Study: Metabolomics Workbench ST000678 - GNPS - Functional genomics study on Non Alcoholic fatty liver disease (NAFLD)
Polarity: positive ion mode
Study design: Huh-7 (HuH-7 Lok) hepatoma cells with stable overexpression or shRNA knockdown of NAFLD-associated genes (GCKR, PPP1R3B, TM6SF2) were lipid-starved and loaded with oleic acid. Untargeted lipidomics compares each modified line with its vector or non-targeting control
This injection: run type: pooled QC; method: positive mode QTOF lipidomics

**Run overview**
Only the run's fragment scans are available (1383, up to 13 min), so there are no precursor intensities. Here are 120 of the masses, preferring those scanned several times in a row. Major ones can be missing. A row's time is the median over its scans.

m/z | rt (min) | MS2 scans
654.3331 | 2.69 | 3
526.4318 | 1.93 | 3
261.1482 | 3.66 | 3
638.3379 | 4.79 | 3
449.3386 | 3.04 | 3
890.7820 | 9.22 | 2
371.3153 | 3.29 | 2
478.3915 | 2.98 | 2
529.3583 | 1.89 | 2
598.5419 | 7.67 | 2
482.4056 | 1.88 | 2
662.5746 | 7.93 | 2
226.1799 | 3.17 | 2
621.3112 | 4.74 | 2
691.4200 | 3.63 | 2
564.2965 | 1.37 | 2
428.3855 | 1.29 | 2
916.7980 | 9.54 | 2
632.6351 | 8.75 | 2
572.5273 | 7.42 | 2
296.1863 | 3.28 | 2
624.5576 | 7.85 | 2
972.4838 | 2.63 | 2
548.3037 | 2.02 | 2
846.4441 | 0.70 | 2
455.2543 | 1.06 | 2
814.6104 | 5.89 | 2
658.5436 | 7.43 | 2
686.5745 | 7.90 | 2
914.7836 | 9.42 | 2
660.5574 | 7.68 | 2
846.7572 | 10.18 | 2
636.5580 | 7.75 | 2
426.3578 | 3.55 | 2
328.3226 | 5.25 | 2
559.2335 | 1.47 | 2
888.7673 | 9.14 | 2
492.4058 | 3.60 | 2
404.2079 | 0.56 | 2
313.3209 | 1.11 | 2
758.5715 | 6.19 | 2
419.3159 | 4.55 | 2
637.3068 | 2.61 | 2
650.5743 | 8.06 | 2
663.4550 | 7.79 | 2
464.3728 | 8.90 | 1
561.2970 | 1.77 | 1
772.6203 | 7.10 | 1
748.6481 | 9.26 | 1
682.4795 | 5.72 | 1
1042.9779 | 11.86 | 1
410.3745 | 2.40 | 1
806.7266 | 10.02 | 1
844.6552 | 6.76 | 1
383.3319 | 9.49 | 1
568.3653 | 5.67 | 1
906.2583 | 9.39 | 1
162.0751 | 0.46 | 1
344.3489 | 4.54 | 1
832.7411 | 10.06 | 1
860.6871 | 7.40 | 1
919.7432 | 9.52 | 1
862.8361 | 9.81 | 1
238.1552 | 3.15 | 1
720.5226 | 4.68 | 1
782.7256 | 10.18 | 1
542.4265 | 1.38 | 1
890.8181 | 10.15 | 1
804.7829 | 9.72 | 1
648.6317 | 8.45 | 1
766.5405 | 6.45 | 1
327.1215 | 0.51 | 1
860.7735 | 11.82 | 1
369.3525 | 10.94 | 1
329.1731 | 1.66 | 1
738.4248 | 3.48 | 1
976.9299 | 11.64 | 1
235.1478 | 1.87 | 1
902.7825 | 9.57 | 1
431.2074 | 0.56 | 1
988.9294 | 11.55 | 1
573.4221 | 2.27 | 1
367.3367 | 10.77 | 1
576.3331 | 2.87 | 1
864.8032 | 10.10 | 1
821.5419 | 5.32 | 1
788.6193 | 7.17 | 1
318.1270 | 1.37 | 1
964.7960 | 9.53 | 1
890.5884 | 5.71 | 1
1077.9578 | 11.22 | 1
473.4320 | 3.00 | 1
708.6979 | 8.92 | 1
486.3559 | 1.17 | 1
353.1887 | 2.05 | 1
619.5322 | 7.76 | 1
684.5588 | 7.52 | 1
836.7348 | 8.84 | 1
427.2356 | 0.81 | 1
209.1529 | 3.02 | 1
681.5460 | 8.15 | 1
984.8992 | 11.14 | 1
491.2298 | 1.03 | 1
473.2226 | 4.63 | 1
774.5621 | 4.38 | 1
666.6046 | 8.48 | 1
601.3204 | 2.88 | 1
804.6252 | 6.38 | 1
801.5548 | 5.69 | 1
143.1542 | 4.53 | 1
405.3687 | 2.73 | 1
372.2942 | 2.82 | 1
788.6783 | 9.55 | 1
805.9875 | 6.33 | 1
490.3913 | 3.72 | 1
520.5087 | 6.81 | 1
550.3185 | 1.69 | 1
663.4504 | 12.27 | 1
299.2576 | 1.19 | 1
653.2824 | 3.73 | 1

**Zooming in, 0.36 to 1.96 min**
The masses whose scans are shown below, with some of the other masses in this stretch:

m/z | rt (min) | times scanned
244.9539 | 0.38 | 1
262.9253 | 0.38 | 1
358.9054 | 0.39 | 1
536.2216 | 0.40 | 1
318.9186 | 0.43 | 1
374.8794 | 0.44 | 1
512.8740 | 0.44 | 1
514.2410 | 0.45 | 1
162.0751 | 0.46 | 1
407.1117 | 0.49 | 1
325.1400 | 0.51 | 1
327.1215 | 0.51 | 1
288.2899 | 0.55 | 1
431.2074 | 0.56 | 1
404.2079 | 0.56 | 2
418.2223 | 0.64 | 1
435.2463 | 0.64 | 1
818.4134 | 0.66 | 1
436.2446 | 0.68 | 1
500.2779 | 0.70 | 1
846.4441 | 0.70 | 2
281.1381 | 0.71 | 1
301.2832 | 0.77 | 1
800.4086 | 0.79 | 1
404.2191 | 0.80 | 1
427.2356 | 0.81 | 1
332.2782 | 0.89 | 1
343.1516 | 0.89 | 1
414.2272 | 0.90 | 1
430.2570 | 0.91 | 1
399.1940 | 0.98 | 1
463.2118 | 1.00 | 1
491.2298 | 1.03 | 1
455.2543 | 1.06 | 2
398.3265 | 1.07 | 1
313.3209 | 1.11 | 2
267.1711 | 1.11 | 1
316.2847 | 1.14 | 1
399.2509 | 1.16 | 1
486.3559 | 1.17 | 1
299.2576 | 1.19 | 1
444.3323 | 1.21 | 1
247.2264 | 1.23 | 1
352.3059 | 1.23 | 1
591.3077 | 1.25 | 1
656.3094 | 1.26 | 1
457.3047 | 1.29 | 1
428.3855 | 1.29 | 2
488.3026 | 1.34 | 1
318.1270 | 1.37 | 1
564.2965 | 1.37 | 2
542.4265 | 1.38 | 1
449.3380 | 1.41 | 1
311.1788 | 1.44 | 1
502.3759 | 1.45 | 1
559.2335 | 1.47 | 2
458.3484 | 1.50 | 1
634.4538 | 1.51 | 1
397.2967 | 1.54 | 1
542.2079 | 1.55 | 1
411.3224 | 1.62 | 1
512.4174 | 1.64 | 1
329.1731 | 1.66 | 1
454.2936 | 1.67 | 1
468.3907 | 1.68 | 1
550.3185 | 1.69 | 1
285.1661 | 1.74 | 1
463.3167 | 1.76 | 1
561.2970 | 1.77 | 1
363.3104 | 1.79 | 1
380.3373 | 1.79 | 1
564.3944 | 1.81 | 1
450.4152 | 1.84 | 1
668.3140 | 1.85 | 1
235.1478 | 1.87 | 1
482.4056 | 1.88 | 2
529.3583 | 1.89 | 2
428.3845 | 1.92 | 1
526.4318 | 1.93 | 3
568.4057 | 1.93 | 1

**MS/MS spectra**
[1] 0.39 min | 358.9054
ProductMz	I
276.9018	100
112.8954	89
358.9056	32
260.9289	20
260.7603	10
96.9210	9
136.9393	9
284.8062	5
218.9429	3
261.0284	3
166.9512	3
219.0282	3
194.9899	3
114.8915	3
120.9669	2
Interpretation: Reads as inorganic or metal-containing ion.

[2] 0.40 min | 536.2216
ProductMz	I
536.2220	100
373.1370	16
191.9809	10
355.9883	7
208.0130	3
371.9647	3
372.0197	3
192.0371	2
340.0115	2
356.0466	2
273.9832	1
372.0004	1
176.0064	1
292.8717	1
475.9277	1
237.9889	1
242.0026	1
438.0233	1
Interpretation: Best ion formula, uncertain: C24H31N7NaO6+. This ion alone may not settle the call.

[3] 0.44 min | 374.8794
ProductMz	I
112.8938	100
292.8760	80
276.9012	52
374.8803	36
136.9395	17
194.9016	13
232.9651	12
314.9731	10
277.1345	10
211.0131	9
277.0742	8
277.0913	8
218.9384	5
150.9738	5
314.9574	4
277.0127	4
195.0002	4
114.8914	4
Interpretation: Reads as inorganic or metal-containing ion.

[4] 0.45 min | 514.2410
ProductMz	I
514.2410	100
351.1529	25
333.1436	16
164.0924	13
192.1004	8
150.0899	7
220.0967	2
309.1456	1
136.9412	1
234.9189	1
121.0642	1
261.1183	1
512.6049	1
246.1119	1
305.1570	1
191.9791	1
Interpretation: [M+H]+ of C24H31N7O6, probably N-Acetylpuromycin, COc1ccc(CC(NC(C)=O)C(=O)NC2C(CO)OC(n3cnc4c(N(C)C)ncnc43)C2O)cc1. Likely class: Purine nucleosides.
Peaks:
  150.0899 C7H10N4+•
  220.0967 C12H14NO3+ from *C(=O)C(Cc1ccc(OC)cc1)NC(C)=O
  514.2410 C24H32N7O6+ precursor
Candidates for C24H31N7O6 [M+H]+, with the chance of each:
  N-Acetylpuromycin, COc1ccc(CC(NC(C)=O)C(=O)NC2C(CO)OC(n3cnc4c(N(C)C)ncnc43)C2O)cc1: 77%
  not listed: 23%

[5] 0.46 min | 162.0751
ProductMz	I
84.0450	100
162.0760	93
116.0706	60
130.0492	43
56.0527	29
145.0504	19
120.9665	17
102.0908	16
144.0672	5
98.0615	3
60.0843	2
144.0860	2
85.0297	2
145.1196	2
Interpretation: [M+H]+ of C6H11NO4, probably Glutamic acid gamma methyl ester, COC(=O)CCC(N)C(=O)O. Likely class: Carboxylic acids and derivatives.
Peaks:
  84.0450 C4H6NO+
  116.0706 C5H10NO2+
  130.0492 C5H8NO3+
  162.0760 C6H12NO4+ precursor
Candidates for C6H11NO4 [M+H]+, with the chance of each:
  Glutamic acid gamma methyl ester, COC(=O)CCC(N)C(=O)O: 85%
  not listed: 15%

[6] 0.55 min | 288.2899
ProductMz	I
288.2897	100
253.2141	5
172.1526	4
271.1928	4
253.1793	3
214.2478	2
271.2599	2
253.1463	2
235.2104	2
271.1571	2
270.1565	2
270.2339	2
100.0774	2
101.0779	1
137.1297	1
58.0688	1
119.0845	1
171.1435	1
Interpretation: Best ion formula, uncertain: C17H38NO2+.

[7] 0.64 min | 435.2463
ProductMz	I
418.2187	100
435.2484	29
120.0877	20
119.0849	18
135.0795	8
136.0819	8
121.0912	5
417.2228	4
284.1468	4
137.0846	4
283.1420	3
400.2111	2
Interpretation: Precursor loses NH3 to 418.2187. Fragments with one fitting formula: 119.0849 C9H11+.

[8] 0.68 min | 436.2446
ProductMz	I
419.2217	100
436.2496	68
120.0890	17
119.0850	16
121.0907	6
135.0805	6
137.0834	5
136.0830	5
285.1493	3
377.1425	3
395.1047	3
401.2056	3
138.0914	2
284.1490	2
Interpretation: Fragments with one fitting formula: 135.0805 C9H11O+, 119.0850 C9H11+.

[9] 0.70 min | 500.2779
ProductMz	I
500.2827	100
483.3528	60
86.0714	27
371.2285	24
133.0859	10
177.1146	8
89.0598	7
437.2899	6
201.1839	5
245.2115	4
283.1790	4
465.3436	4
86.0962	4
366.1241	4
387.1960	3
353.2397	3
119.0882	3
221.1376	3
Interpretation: Fragments with one fitting formula: 89.0598 C4H9O2+, 86.0962 C5H12N+.

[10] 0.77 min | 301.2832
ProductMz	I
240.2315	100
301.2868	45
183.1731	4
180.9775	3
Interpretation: [M+H]+ of C17H36N2O2; a weak lead is lauramidopropyl dimethylamine oxide, CCCCCCCCCCCC(=O)NCCC[N+](C)(C)[O-] or something close to it.
Peaks:
  240.2315 C15H30NO+
  301.2868 C17H37N2O2+ precursor

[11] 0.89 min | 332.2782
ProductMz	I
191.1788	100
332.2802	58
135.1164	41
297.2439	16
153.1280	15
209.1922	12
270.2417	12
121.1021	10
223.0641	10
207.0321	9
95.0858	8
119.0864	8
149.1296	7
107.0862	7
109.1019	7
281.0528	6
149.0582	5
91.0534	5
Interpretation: Candidate ion formulas, none certain: C18H38NO4+, score 0.32. Fragments with one fitting formula: 109.1019 C8H13+, 107.0862 C8H11+, 95.0858 C7H11+, 91.0534 C7H7+.

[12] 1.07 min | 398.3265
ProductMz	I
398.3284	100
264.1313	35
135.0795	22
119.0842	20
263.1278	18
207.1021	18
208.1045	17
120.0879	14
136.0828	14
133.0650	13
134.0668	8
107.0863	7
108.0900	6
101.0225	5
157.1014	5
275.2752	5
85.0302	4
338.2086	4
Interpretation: Best ion formula, uncertain: C23H44NO4+.

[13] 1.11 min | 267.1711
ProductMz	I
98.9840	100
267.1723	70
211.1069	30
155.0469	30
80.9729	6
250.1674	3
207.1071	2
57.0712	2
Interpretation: C12H27O4P, seen as [M+H]+; assigned to Tributyl phosphate, CCCCOP(=O)(OCCCC)OCCCC. Likely class: Organic phosphoric acids and derivatives.
Peaks:
  80.9729 H2O3P+
  98.9840 H4O4P+
  155.0469 C4H12O4P+
  267.1723 C12H28O4P+ precursor
Candidates for C12H27O4P [M+H]+, with the chance of each:
  Tributyl phosphate, CCCCOP(=O)(OCCCC)OCCCC: 92%
  not listed: 8%

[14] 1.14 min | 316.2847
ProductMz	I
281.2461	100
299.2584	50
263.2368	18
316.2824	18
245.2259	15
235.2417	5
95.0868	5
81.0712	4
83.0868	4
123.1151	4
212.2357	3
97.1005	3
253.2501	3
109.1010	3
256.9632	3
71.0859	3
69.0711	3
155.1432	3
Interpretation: Likely formula C18H34O3 ([M+NH4]+, ion C18H38NO3+). Likely class: Fatty Acyls.
Peaks:
  235.2417 C17H31+
  245.2259 C18H29+
  263.2368 C18H31O+
  281.2461 C18H33O2+
  299.2584 C18H35O3+
  316.2824 C18H38NO3+ precursor
Candidates for C18H34O3 [M+NH4]+, with the chance of each:
  10-Oxooctadecanoic acid, CCCCCCCCC(=O)CCCCCCCCC(=O)O: 19%
  FA 18:1+1O, CCCCCCCCC1OC1CCCCCCCC(=O)O: 13%
  9-Oxooctadecanoic acid, CCCCCCCCCC(=O)CCCCCCCC(=O)O: 10%
  8-oxo-octadecanoic acid, CCCCCCCCCCC(=O)CCCCCCC(=O)O: 3%
  12-Oxooctadecanoic acid, CCCCCCC(=O)CCCCCCCCCCC(=O)O: 3%
  not listed: 52%

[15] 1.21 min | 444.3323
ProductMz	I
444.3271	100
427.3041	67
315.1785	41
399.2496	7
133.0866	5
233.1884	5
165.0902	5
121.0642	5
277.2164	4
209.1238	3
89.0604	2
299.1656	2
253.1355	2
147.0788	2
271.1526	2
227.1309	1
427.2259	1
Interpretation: Candidate ion formulas, none certain: C24H46NO6+, score 0.86. Top candidate: [M+NH4]+ of C24H42O6. Assuming C24H46NO6+: fragment formulas: 427.3041 C24H43O6+, 315.1785 C16H27O6+, 233.1884 C16H25O+, 165.0902 C10H13O2+, 121.0642 C8H9O+. Precursor loses NH3 to 427.3041.

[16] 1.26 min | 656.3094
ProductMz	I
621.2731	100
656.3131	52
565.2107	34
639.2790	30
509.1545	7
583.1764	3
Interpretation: Precursor loses NH3 to 639.2790.

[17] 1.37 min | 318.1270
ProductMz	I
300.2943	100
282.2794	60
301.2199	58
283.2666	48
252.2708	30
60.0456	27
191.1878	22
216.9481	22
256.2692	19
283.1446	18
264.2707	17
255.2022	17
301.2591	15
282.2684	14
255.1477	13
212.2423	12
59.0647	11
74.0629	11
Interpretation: Unknown.

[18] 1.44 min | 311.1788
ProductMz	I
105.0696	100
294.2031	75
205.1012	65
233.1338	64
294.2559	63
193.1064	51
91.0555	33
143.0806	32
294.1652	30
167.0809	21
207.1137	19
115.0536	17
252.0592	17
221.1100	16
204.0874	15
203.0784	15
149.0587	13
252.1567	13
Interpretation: Fragments with one fitting formula: 143.0806 C6H11N2O2+, 115.0536 C9H7+, 105.0696 C8H9+.

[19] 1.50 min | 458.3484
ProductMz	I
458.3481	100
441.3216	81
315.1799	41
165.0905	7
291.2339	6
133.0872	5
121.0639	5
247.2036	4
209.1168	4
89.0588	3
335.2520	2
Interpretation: Likely formula C25H44O6 ([M+NH4]+, ion C25H48NO6+). Likely class: Benzene and substituted derivatives.
Peaks:
  121.0639 C8H9O+
  165.0905 C10H13O2+
  209.1168 C12H17O3+
  247.2036 C17H27O+
  315.1799 C16H27O6+
  441.3216 C25H45O6+
  458.3481 C25H48NO6+ precursor
Candidates for C25H44O6 [M+NH4]+, with the chance of each:
  CCCCCCC(C)(C)c1ccc(OCCOCCOCCOCCOCCO)cc1: 50%
  CCCCCCCCCc1ccc(OCCOCCOCCOCCOCCO)cc1: 6%
  CCC(C)CCC(CC)c1ccc(OCCOCCOCCOCCOCCO)cc1: 4%
  CCCCCC(C)(CC)c1ccc(OCCOCCOCCOCCOCCO)cc1: 4%
  not listed: 36%

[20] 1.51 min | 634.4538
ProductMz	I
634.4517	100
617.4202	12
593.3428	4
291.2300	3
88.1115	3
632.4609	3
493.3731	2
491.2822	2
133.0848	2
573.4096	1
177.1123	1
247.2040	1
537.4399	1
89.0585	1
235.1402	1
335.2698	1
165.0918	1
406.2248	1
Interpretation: Ion formula C33H64NO10+; adduct and structure open.

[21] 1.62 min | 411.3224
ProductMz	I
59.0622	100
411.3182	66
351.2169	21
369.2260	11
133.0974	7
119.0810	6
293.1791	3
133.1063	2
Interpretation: Ion formula C23H43N2O4+; adduct and structure open. This ion alone may not settle the call.

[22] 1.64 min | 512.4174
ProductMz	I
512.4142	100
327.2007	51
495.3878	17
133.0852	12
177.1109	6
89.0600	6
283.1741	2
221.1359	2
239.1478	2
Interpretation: Likely formula C26H54O8 ([M+NH4]+, ion C26H58NO8+). Likely class: Organooxygen compounds.
Peaks:
  89.0600 C4H9O2+
  133.0852 C6H13O3+
  177.1109 C8H17O4+
  283.1741 C12H27O7+
  327.2007 C14H31O8+
  495.3878 C26H55O8+
  512.4142 C26H58NO8+ precursor
Candidates for C26H54O8 [M+NH4]+, with the chance of each:
  Dodecylheptaglycol, CCCCCCCCCCCCOCCOCCOCCOCCOCCOCCOCCO: 18%
  CCCCCCCCCCC(C)OCCOCCOCCOCCOCCOCCOCCO (in silico): 7%
  CCCCCCCC(CCCC)OCCOCCOCCOCCOCCOCCOCCO: 6%
  not listed: 69%

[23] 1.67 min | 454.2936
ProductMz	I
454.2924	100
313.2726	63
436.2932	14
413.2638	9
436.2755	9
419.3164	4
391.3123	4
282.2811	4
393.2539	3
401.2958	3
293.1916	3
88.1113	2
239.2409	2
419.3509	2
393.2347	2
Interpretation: LPE 16:0, C21H44NO7P, [M+H]+; lysophosphatidylethanolamine by its class-specific fragments. The spectrum gives chain length, not branching or attachment site.
Peaks:
  313.2726 C19H37O3+
  413.2638 C19H42O7P+
  454.2924 C21H45NO7P+ precursor

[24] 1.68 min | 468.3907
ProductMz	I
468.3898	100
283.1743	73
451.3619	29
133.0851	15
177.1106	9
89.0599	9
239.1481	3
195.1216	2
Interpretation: Likely formula C24H50O7 ([M+NH4]+, ion C24H54NO7+). Likely class: Organooxygen compounds.
Peaks:
  283.1743 C12H27O7+
  451.3619 C24H51O7+
  468.3898 C24H54NO7+ precursor
Candidates for C24H50O7 [M+NH4]+, with the chance of each:
  Hexaethylene glycol monododecyl ether, CCCCCCCCCCCCOCCOCCOCCOCCOCCOCCO: 45%
  CCCCCCCCCCC(C)OCCOCCOCCOCCOCCOCCO (in silico): 4%
  CCCCCCCC(CCCC)OCCOCCOCCOCCOCCOCCO: 3%
  not listed: 48%

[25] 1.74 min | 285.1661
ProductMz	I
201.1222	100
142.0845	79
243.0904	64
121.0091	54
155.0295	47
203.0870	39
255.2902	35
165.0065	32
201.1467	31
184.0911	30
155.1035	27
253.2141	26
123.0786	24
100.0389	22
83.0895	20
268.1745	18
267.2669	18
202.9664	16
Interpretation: Unknown.

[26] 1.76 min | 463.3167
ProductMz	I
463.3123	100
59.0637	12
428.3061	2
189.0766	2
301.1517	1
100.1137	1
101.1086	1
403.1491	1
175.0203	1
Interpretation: Best ion formula, uncertain: C26H43N2O5+. This ion alone may not settle the call.

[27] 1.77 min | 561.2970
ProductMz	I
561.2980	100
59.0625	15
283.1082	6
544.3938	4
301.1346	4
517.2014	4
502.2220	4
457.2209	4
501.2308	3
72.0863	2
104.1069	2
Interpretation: Precursor loses C3H9N to 502.2220. Fragments with one fitting formula: 104.1069 C5H14NO+.

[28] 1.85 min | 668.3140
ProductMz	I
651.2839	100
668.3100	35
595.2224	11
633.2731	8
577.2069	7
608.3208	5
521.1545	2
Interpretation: Precursor loses NH3 to 651.2839.

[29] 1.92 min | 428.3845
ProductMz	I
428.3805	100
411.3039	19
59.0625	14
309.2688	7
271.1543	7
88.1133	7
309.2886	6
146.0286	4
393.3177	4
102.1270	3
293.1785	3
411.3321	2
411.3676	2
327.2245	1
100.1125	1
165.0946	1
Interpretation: Fragments with one fitting formula: 102.1270 C6H16N+, 100.1125 C6H14N+.

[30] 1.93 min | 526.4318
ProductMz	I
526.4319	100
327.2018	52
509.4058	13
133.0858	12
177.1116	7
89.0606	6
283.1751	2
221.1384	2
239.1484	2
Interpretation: Likely formula C27H56O8 ([M+NH4]+, ion C27H60NO8+). Likely class: Organooxygen compounds.
Peaks:
  283.1751 C12H27O7+
  327.2018 C14H31O8+
  509.4058 C27H57O8+
  526.4319 C27H60NO8+ precursor

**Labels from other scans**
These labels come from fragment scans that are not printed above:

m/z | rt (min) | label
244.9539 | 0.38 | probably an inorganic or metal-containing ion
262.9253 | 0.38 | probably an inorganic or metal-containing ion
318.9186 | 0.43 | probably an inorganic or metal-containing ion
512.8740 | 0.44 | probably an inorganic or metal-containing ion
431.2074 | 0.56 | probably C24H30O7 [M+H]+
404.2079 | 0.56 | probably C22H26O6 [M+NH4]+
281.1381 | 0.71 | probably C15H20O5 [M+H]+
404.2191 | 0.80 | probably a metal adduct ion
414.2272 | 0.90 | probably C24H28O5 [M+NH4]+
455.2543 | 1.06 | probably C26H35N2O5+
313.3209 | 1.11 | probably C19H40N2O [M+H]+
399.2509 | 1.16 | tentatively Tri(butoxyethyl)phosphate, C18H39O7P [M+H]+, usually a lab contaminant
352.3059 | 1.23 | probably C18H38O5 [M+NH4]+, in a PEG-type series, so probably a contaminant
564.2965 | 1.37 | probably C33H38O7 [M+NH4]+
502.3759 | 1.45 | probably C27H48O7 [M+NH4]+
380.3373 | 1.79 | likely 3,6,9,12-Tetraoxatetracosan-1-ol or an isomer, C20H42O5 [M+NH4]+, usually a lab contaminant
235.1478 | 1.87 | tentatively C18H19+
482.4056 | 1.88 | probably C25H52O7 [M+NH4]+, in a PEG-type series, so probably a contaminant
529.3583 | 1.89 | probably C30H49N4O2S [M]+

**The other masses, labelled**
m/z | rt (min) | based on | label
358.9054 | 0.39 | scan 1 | probably an inorganic or metal-containing ion
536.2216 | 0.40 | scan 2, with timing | probably [M+Na]+ of the molecule that gives 514.2410 (likely N-Acetylpuromycin)
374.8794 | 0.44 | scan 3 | probably an inorganic or metal-containing ion
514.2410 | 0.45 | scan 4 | likely N-Acetylpuromycin, C24H31N7O6 [M+H]+
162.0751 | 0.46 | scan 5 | likely Glutamic acid gamma methyl ester, C6H11NO4 [M+H]+
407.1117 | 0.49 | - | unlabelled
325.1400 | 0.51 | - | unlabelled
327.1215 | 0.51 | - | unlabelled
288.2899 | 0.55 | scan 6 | tentatively C17H38NO2+
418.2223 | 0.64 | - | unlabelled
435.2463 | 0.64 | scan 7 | unlabelled
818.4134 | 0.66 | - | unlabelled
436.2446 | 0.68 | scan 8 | unlabelled
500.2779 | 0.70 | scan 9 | unlabelled
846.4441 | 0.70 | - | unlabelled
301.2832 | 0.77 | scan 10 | tentatively lauramidopropyl dimethylamine oxide or an isomer, C17H36N2O2 [M+H]+, usually a lab contaminant
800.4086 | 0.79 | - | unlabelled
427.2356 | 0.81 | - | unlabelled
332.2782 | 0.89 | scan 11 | unlabelled
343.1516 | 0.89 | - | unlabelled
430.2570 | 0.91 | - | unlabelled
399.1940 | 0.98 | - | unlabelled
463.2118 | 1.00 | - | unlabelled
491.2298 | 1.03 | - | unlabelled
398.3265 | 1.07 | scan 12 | tentatively C23H44NO4+
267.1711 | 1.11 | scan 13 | Tributyl phosphate, C12H27O4P [M+H]+, usually a lab contaminant
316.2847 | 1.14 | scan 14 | probably C18H34O3 [M+NH4]+
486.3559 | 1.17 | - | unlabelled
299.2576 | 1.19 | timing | probably [M+H]+ of the molecule that gives 316.2847 (C18H34O3)
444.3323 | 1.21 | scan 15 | unlabelled
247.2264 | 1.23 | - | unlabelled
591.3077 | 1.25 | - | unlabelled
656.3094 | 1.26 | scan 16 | unlabelled
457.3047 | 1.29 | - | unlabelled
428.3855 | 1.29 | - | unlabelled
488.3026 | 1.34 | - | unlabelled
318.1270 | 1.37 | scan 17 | unlabelled
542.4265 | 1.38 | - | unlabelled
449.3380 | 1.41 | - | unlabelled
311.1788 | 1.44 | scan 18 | unlabelled
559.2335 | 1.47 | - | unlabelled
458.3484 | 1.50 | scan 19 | probably C25H44O6 [M+NH4]+
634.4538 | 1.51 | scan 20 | probably C33H64NO10+
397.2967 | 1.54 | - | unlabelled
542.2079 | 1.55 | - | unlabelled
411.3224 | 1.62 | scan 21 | probably C23H43N2O4+
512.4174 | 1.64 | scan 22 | probably C26H54O8 [M+NH4]+
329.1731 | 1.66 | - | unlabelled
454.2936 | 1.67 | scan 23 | LPE 16:0, C21H44NO7P [M+H]+
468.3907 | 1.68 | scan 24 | probably C24H50O7 [M+NH4]+
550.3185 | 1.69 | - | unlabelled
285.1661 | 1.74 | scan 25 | unlabelled
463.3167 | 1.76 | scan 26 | tentatively C26H43N2O5+
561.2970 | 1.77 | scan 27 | unlabelled
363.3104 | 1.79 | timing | probably [M+H]+ of the molecule that gives 380.3373 (likely 3,6,9,12-Tetraoxatetracosan-1-ol or an isomer), usually a lab contaminant
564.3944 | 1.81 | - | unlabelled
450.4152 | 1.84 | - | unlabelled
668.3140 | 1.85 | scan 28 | unlabelled
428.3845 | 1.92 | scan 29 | unlabelled
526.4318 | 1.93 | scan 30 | probably C27H56O8 [M+NH4]+, in a PEG-type series, so probably a contaminant
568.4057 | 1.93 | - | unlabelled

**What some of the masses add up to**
- At 0.45 min, 2 masses probably come from one molecule, likely N-Acetylpuromycin (C24H31N7O6): 514.2410 [M+H]+ and 536.2216 [M+Na]+.
- At 1.14 min, 2 masses probably come from one molecule, C18H34O3: 316.2847 [M+NH4]+ and 299.2576 [M+H]+.
- At 1.79 min, 2 masses probably come from one molecule, likely 3,6,9,12-Tetraoxatetracosan-1-ol or an isomer (C20H42O5), usually a lab contaminant: 380.3373 [M+NH4]+ and 363.3104 [M+H]+.